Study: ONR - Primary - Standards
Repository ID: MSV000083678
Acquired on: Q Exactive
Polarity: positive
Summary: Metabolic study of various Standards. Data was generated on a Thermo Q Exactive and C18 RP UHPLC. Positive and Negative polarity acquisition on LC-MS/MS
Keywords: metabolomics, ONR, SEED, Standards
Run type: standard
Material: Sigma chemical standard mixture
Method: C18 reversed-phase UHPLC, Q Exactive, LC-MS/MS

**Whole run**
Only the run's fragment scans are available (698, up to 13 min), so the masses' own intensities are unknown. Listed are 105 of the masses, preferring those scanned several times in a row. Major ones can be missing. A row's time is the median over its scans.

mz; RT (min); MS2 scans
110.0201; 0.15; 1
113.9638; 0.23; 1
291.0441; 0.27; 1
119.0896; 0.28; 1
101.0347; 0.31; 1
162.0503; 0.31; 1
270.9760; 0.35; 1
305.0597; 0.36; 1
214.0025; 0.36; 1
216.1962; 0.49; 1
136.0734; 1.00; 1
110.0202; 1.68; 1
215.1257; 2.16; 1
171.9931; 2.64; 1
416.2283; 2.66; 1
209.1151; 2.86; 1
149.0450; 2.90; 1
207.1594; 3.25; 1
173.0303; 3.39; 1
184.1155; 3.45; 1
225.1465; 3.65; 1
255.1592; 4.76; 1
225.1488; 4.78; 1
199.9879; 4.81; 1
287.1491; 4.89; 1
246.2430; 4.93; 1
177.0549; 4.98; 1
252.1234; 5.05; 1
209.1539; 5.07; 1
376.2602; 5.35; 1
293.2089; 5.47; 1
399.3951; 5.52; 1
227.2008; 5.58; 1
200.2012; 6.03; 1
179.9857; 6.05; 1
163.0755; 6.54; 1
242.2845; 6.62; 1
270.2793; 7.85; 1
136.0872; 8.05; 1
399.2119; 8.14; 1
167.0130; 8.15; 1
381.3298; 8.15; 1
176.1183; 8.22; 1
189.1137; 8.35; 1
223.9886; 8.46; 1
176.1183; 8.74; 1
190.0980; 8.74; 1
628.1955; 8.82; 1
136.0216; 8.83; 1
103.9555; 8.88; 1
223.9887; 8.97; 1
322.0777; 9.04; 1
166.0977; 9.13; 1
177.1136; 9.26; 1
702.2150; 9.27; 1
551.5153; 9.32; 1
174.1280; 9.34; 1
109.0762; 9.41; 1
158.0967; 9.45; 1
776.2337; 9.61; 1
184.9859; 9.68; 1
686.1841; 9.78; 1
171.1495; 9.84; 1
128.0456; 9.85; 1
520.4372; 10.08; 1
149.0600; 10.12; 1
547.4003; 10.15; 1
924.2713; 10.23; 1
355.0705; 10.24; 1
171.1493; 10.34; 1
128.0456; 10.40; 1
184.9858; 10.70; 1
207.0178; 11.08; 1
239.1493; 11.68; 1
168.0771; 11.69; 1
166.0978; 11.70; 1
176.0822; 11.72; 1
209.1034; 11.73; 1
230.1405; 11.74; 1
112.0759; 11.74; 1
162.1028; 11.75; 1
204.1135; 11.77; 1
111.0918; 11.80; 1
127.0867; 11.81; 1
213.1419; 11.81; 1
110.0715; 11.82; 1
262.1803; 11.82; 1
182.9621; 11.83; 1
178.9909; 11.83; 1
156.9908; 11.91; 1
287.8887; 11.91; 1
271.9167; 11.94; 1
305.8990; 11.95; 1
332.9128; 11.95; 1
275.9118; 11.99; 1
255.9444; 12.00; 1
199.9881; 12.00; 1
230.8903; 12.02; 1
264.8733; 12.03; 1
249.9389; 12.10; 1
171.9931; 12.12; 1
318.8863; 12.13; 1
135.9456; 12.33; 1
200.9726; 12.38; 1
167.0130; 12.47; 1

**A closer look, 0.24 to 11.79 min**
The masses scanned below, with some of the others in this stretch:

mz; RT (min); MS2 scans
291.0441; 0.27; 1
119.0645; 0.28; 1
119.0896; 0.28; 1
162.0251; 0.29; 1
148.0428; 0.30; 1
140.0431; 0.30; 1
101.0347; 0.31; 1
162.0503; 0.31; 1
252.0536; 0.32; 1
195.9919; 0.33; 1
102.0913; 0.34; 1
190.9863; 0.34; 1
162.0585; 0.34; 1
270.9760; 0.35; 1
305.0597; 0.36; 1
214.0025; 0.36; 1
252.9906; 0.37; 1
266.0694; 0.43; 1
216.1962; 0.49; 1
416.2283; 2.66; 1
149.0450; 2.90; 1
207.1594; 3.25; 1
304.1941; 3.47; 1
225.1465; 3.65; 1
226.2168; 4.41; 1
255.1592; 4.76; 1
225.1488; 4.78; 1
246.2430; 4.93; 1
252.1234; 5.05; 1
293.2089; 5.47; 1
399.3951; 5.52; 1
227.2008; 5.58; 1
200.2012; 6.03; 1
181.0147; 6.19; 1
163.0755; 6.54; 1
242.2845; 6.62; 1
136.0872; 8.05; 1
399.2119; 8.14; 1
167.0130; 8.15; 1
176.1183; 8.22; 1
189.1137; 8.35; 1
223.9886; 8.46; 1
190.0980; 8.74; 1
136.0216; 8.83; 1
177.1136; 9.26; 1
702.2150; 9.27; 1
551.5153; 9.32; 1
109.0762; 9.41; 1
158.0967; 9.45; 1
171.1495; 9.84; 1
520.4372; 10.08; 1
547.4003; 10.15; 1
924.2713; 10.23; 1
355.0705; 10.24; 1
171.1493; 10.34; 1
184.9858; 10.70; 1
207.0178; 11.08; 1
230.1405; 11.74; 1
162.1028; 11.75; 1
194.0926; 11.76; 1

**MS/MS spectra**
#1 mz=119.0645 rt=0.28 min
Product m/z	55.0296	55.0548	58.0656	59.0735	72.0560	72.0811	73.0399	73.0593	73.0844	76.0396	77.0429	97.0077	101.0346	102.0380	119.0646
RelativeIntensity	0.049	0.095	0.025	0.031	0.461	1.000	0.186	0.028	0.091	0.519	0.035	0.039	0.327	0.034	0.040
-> Not annotated.

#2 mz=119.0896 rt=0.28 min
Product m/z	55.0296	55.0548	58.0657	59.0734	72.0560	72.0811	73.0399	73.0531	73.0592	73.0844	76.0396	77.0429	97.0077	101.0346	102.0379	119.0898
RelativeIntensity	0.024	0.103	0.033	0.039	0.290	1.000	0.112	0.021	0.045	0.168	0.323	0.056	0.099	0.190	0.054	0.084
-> Unassigned.

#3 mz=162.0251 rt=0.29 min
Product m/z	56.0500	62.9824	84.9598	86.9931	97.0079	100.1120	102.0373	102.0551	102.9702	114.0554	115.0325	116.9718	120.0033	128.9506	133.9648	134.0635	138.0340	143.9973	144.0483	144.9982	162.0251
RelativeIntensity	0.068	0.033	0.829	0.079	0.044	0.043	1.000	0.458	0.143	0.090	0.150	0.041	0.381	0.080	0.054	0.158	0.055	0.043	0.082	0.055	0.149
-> No confident match or formula.

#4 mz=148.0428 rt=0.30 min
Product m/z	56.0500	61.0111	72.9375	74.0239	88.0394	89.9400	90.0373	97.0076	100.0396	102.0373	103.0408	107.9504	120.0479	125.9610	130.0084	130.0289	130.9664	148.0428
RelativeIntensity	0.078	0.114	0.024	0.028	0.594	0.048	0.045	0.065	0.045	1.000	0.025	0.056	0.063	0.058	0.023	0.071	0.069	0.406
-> Ion formula C5H10NO2S+; adduct and structure open. Estimated probability 0.98. Likely class: Carboxylic acids and derivatives.
Peak formulas, by exact mass:
  m/z 148.0428 precursor
  m/z 120.0479 C4H10NOS+ (CO lost)
  m/z 102.0373 C4H8NS+ (CH2O2 lost)
  m/z 100.0396 C4H6NO2+ (CH4S lost)
  m/z 90.0373 C3H8NS+ (C2H2O2 lost)
  m/z 88.0394 C3H6NO2+ (C2H4S lost)
  m/z 61.0111 C2H5S+ (C3H5NO2 lost)
  m/z 56.0500 C3H6N+ (C2H4O2S lost)

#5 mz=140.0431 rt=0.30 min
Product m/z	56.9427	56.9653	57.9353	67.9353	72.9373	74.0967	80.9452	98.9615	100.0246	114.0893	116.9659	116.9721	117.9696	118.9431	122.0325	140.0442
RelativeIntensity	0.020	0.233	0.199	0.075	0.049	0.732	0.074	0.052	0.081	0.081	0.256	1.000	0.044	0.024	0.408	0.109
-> Neutral losses: H2O to 122.0325.

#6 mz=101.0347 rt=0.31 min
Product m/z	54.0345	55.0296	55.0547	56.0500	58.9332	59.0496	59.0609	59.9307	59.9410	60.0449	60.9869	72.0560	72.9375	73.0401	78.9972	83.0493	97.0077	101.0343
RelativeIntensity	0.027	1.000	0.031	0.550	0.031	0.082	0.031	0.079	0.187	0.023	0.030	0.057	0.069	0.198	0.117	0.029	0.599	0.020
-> Ion C3H5N2O2+, likely [M+H]+ of C3H4N2O2; structure open.

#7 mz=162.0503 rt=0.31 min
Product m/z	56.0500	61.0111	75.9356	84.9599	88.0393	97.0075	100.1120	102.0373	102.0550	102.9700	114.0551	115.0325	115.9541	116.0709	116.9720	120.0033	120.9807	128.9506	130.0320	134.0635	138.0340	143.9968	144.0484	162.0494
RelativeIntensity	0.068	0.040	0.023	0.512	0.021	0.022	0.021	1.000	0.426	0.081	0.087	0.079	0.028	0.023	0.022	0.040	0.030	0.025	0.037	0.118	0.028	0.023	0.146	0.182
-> Not annotated.

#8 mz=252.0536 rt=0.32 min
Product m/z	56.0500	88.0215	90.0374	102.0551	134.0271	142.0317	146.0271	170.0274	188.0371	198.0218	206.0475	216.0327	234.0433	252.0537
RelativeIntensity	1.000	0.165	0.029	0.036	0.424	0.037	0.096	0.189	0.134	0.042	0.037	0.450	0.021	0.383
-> Tentative composition C8H14NO6S+. Estimated probability 0.75. Likely class: Carboxylic acids and derivatives.
Possible structures for C8H13NO6S [M+H]+ (probability):
  6% CC(SCCC(N)C(=O)O)(C(=O)O)C(=O)O
  5% 2-[(3S)-3-amino-3-carboxypropyl]sulfanylbutanedioic acid, NC(CCSC(CC(=O)O)C(=O)O)C(=O)O
  89% something else
Peak formulas, by exact mass:
  m/z 252.0537 precursor
  m/z 216.0327 C8H10NO4S+ (2 H2O lost)
  m/z 198.0218 C8H8NO3S+ (3 H2O lost)
  m/z 188.0371 C7H10NO3S+ (CH2O2 + H2O lost)
  m/z 170.0274 C7H8NO2S+
  m/z 146.0271 C5H8NO2S+
  m/z 134.0271 C4H8NO2S+
  m/z 88.0215 C3H6NS+
  m/z 56.0500 C3H6N+

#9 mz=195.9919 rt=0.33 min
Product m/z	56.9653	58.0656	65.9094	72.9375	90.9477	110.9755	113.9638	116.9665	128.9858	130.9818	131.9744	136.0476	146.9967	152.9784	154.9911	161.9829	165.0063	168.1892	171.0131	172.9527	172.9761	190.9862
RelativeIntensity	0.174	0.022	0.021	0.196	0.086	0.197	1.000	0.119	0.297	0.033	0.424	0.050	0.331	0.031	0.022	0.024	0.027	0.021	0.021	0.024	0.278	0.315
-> Likely inorganic or metal-containing ion. Estimated probability 0.65.

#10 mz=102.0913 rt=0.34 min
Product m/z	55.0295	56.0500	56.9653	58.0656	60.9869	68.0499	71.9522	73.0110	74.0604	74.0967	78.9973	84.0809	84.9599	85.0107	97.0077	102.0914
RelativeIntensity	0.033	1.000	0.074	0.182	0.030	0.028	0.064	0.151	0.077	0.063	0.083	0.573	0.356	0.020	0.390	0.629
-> Ion formula C5H12NO+; adduct and structure open. Possibly formed in the source. Estimated probability 0.99.
Peak formulas, by exact mass:
  m/z 102.0914 precursor
  m/z 84.0809 C5H10N+ (H2O lost)
  m/z 74.0967 C4H12N+ (CO lost)
  m/z 74.0604 C3H8NO+ (C2H4 lost)
  m/z 58.0656 C3H8N+ (C2H4O lost)
  m/z 56.0500 C3H6N+ (C2H6O lost)

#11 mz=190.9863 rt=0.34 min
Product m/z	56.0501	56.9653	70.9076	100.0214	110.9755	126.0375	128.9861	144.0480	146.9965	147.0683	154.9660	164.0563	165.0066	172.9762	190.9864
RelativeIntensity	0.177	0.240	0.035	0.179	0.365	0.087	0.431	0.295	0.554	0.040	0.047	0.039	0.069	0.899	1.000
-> Neutral losses: H2O to 172.9762, CO2 to 146.9965.

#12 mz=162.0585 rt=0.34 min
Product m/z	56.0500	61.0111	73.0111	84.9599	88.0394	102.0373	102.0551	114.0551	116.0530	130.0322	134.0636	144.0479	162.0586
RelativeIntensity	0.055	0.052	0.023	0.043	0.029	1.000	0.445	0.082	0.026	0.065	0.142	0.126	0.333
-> Ion C6H12NO2S+, likely [M+H]+ of C6H11NO2S; structure open. Estimated probability 0.72. Likely class: Carboxylic acids and derivatives.
Peak formulas, by exact mass:
  m/z 162.0586 precursor
  m/z 144.0479 C6H10NOS+ (H2O lost)
  m/z 134.0636 C5H12NOS+ (CO lost)
  m/z 130.0322 C5H8NOS+ (CH4O lost)
  m/z 114.0551 C5H8NO2+ (CH4S lost)
  m/z 102.0551 C4H8NO2+ (C2H4S lost)
  m/z 102.0373 C4H8NS+ (C2H4O2 lost)
  m/z 61.0111 C2H5S+
  m/z 56.0500 C3H6N+

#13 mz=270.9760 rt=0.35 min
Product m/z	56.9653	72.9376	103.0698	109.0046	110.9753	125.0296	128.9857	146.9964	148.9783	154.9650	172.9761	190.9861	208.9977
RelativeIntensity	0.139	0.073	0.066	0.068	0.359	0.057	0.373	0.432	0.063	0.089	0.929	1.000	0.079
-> Likely inorganic or metal-containing ion. Estimated probability 0.80.

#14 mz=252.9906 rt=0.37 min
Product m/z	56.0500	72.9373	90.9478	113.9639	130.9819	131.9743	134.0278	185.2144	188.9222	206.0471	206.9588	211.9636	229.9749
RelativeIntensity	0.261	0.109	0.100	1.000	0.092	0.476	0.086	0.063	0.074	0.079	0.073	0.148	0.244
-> Likely inorganic or metal-containing ion. Estimated probability 0.65.

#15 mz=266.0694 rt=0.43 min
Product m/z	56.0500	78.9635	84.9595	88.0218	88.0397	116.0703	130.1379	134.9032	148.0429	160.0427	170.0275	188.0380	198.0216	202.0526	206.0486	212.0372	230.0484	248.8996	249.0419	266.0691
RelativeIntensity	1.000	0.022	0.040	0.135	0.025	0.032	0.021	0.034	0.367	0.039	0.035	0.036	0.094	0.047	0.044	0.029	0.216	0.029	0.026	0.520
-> Level 4: C9H15NO6S | [M+H]+.
Peak formulas, by exact mass:
  m/z 266.0691 precursor
  m/z 230.0484 C9H12NO4S+ (2 H2O lost)
  m/z 206.0486 C7H12NO4S+ (C2H4O2 lost)
  m/z 202.0526 C8H12NO3S+ (CH2O2 + H2O lost)
  m/z 198.0216 C8H8NO3S+
  m/z 148.0429 C5H10NO2S+
  m/z 88.0218 C3H6NS+
  m/z 56.0500 C3H6N+

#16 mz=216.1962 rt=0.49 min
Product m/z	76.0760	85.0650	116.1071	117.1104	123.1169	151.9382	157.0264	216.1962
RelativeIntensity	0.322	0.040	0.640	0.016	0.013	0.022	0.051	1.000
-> Ion C12H26NO2+, likely [M+H]+ of C12H25NO2; structure open. Estimated probability 0.99.
Peak formulas, by exact mass:
  m/z 216.1962 precursor
  m/z 116.1071 C6H14NO+
  m/z 85.0650 C5H9O+
  m/z 76.0760 C3H10NO+

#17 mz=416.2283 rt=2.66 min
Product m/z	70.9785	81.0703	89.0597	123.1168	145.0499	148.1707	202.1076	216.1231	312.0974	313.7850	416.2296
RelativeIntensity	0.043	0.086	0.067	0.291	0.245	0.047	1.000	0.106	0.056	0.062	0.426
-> Ion C20H34NO8+, likely [M+H]+ of C20H33NO8; structure open. Estimated probability 0.92.
Possible structures for C20H33NO8 [M+H]+ (probability):
  21% COC(=O)CCC(=O)OC1CC(C)(C)N(CCOC(=O)CCC(=O)O)C(C)(C)C1 (in silico)
  79% something else
Peak formulas, by exact mass:
  m/z 416.2296 precursor
  m/z 216.1231 C10H18NO4+
  m/z 202.1076 C9H16NO4+
  m/z 145.0499 C6H9O4+
  m/z 123.1168 C9H15+
  m/z 89.0597 C4H9O2+
  m/z 81.0703 C6H9+

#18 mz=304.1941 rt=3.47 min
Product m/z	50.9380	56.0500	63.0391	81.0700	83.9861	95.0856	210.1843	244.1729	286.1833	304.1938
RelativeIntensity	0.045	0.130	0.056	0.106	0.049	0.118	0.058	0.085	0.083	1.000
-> Tentative composition C15H30NO3S+. Estimated probability 0.65.
Possible structures for C15H29NO3S [M+H]+ (probability):
  11% 2-(decanoylamino)-4-methylsulfanylbutanoic acid, CCCCCCCCCC(=O)NC(CCSC)C(=O)O
  89% something else
Peak formulas, by exact mass:
  m/z 304.1938 precursor
  m/z 286.1833 C15H28NO2S+ (H2O lost)
  m/z 244.1729 C13H26NOS+ (C2H4O2 lost)
  m/z 95.0856 C7H11+
  m/z 81.0700 C6H9+
  m/z 56.0500 C3H6N+

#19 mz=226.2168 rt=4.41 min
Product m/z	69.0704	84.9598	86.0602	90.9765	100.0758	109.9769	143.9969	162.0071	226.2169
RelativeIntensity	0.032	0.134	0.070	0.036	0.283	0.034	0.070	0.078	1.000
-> Ion formula C14H28NO+; adduct and structure open. This ion alone may not settle the call. Estimated probability 0.96.
Peak formulas, by exact mass:
  m/z 226.2169 precursor
  m/z 100.0758 C5H10NO+
  m/z 86.0602 C4H8NO+
  m/z 69.0704 C5H9+

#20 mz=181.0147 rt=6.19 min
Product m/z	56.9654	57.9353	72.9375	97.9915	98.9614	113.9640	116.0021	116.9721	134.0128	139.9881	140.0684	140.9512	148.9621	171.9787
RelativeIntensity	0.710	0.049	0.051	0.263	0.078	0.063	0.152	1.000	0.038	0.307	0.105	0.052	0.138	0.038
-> Likely inorganic or metal-containing ion. Estimated probability 0.80.

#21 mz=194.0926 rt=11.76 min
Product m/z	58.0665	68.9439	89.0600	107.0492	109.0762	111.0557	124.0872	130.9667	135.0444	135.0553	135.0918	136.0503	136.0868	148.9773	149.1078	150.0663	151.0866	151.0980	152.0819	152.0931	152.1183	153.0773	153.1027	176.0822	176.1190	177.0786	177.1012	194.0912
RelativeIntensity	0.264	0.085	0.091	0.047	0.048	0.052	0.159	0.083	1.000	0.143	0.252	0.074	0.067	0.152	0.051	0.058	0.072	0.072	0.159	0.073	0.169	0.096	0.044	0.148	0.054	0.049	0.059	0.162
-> Tentative composition C9H12N3O2+. Estimated probability 0.77.
Peak formulas, by exact mass:
  m/z 194.0912 precursor
  m/z 176.0822 C9H10N3O+ (H2O lost)
  m/z 152.0819 C7H10N3O+ (C2H2O lost)
  m/z 151.0866 C8H11N2O+ (HNCO lost)
  m/z 150.0663 C7H8N3O+ (C2H4O lost)
  m/z 136.0868 C7H10N3+ (C2H2O2 lost)
  m/z 135.0918 C8H11N2+ (CHNO2 lost)
  m/z 135.0553 C7H7N2O+ (C2H5NO lost)
  m/z 135.0444 C8H7O2+ (CH5N3 lost)
  m/z 124.0872 C6H10N3+ (C3H2O2 lost)
  m/z 111.0557 C5H7N2O+ (C4H5NO lost)
  m/z 109.0762 C6H9N2+ (C3H3NO2 lost)
  m/z 107.0492 C7H7O+ (C2H5N3O lost)

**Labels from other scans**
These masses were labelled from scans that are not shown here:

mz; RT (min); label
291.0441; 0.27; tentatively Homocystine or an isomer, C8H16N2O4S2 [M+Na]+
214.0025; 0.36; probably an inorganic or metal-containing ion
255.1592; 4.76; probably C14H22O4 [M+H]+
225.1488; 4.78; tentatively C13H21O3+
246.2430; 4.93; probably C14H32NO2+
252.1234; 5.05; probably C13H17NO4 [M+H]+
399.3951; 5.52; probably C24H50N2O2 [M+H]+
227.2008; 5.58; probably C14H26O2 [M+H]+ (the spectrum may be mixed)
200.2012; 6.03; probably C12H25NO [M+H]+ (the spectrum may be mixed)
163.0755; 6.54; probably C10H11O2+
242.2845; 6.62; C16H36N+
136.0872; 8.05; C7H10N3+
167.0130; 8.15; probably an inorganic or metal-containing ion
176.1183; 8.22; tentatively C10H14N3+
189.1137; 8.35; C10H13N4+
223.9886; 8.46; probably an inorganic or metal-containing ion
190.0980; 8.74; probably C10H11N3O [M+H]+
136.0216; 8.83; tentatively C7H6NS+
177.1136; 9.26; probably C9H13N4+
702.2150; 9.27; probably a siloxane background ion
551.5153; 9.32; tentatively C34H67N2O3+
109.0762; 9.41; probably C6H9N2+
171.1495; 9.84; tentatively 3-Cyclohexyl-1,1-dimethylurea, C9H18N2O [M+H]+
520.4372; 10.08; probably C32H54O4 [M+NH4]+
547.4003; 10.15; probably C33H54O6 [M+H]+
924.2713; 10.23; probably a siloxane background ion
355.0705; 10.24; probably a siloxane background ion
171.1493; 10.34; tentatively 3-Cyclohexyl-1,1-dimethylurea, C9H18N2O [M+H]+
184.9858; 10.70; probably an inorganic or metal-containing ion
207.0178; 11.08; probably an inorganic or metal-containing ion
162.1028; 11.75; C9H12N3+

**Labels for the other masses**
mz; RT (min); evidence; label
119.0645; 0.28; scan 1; unlabelled
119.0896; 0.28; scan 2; unlabelled
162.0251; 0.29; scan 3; unlabelled
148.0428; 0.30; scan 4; C5H10NO2S+
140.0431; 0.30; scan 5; unlabelled
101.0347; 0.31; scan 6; probably C3H4N2O2 [M+H]+
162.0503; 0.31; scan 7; unlabelled
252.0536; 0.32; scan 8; tentatively C8H14NO6S+
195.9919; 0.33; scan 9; probably an inorganic or metal-containing ion
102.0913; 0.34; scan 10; C5H12NO+
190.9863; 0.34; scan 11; unlabelled
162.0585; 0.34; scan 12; probably C6H11NO2S [M+H]+
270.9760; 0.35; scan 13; probably an inorganic or metal-containing ion
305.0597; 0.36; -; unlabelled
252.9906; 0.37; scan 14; probably an inorganic or metal-containing ion
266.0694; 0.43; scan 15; probably C9H15NO6S [M+H]+
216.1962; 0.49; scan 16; probably C12H25NO2 [M+H]+
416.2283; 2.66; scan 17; probably C20H33NO8 [M+H]+
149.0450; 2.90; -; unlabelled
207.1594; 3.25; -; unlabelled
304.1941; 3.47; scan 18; tentatively C15H30NO3S+
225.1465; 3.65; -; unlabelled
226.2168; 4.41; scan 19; probably C14H28NO+
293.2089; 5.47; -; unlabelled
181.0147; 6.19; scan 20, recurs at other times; probably an inorganic or metal-containing ion (perhaps background, or a peak's tail)
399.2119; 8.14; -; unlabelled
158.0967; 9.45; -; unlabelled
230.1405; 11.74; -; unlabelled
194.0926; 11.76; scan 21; tentatively C9H12N3O2+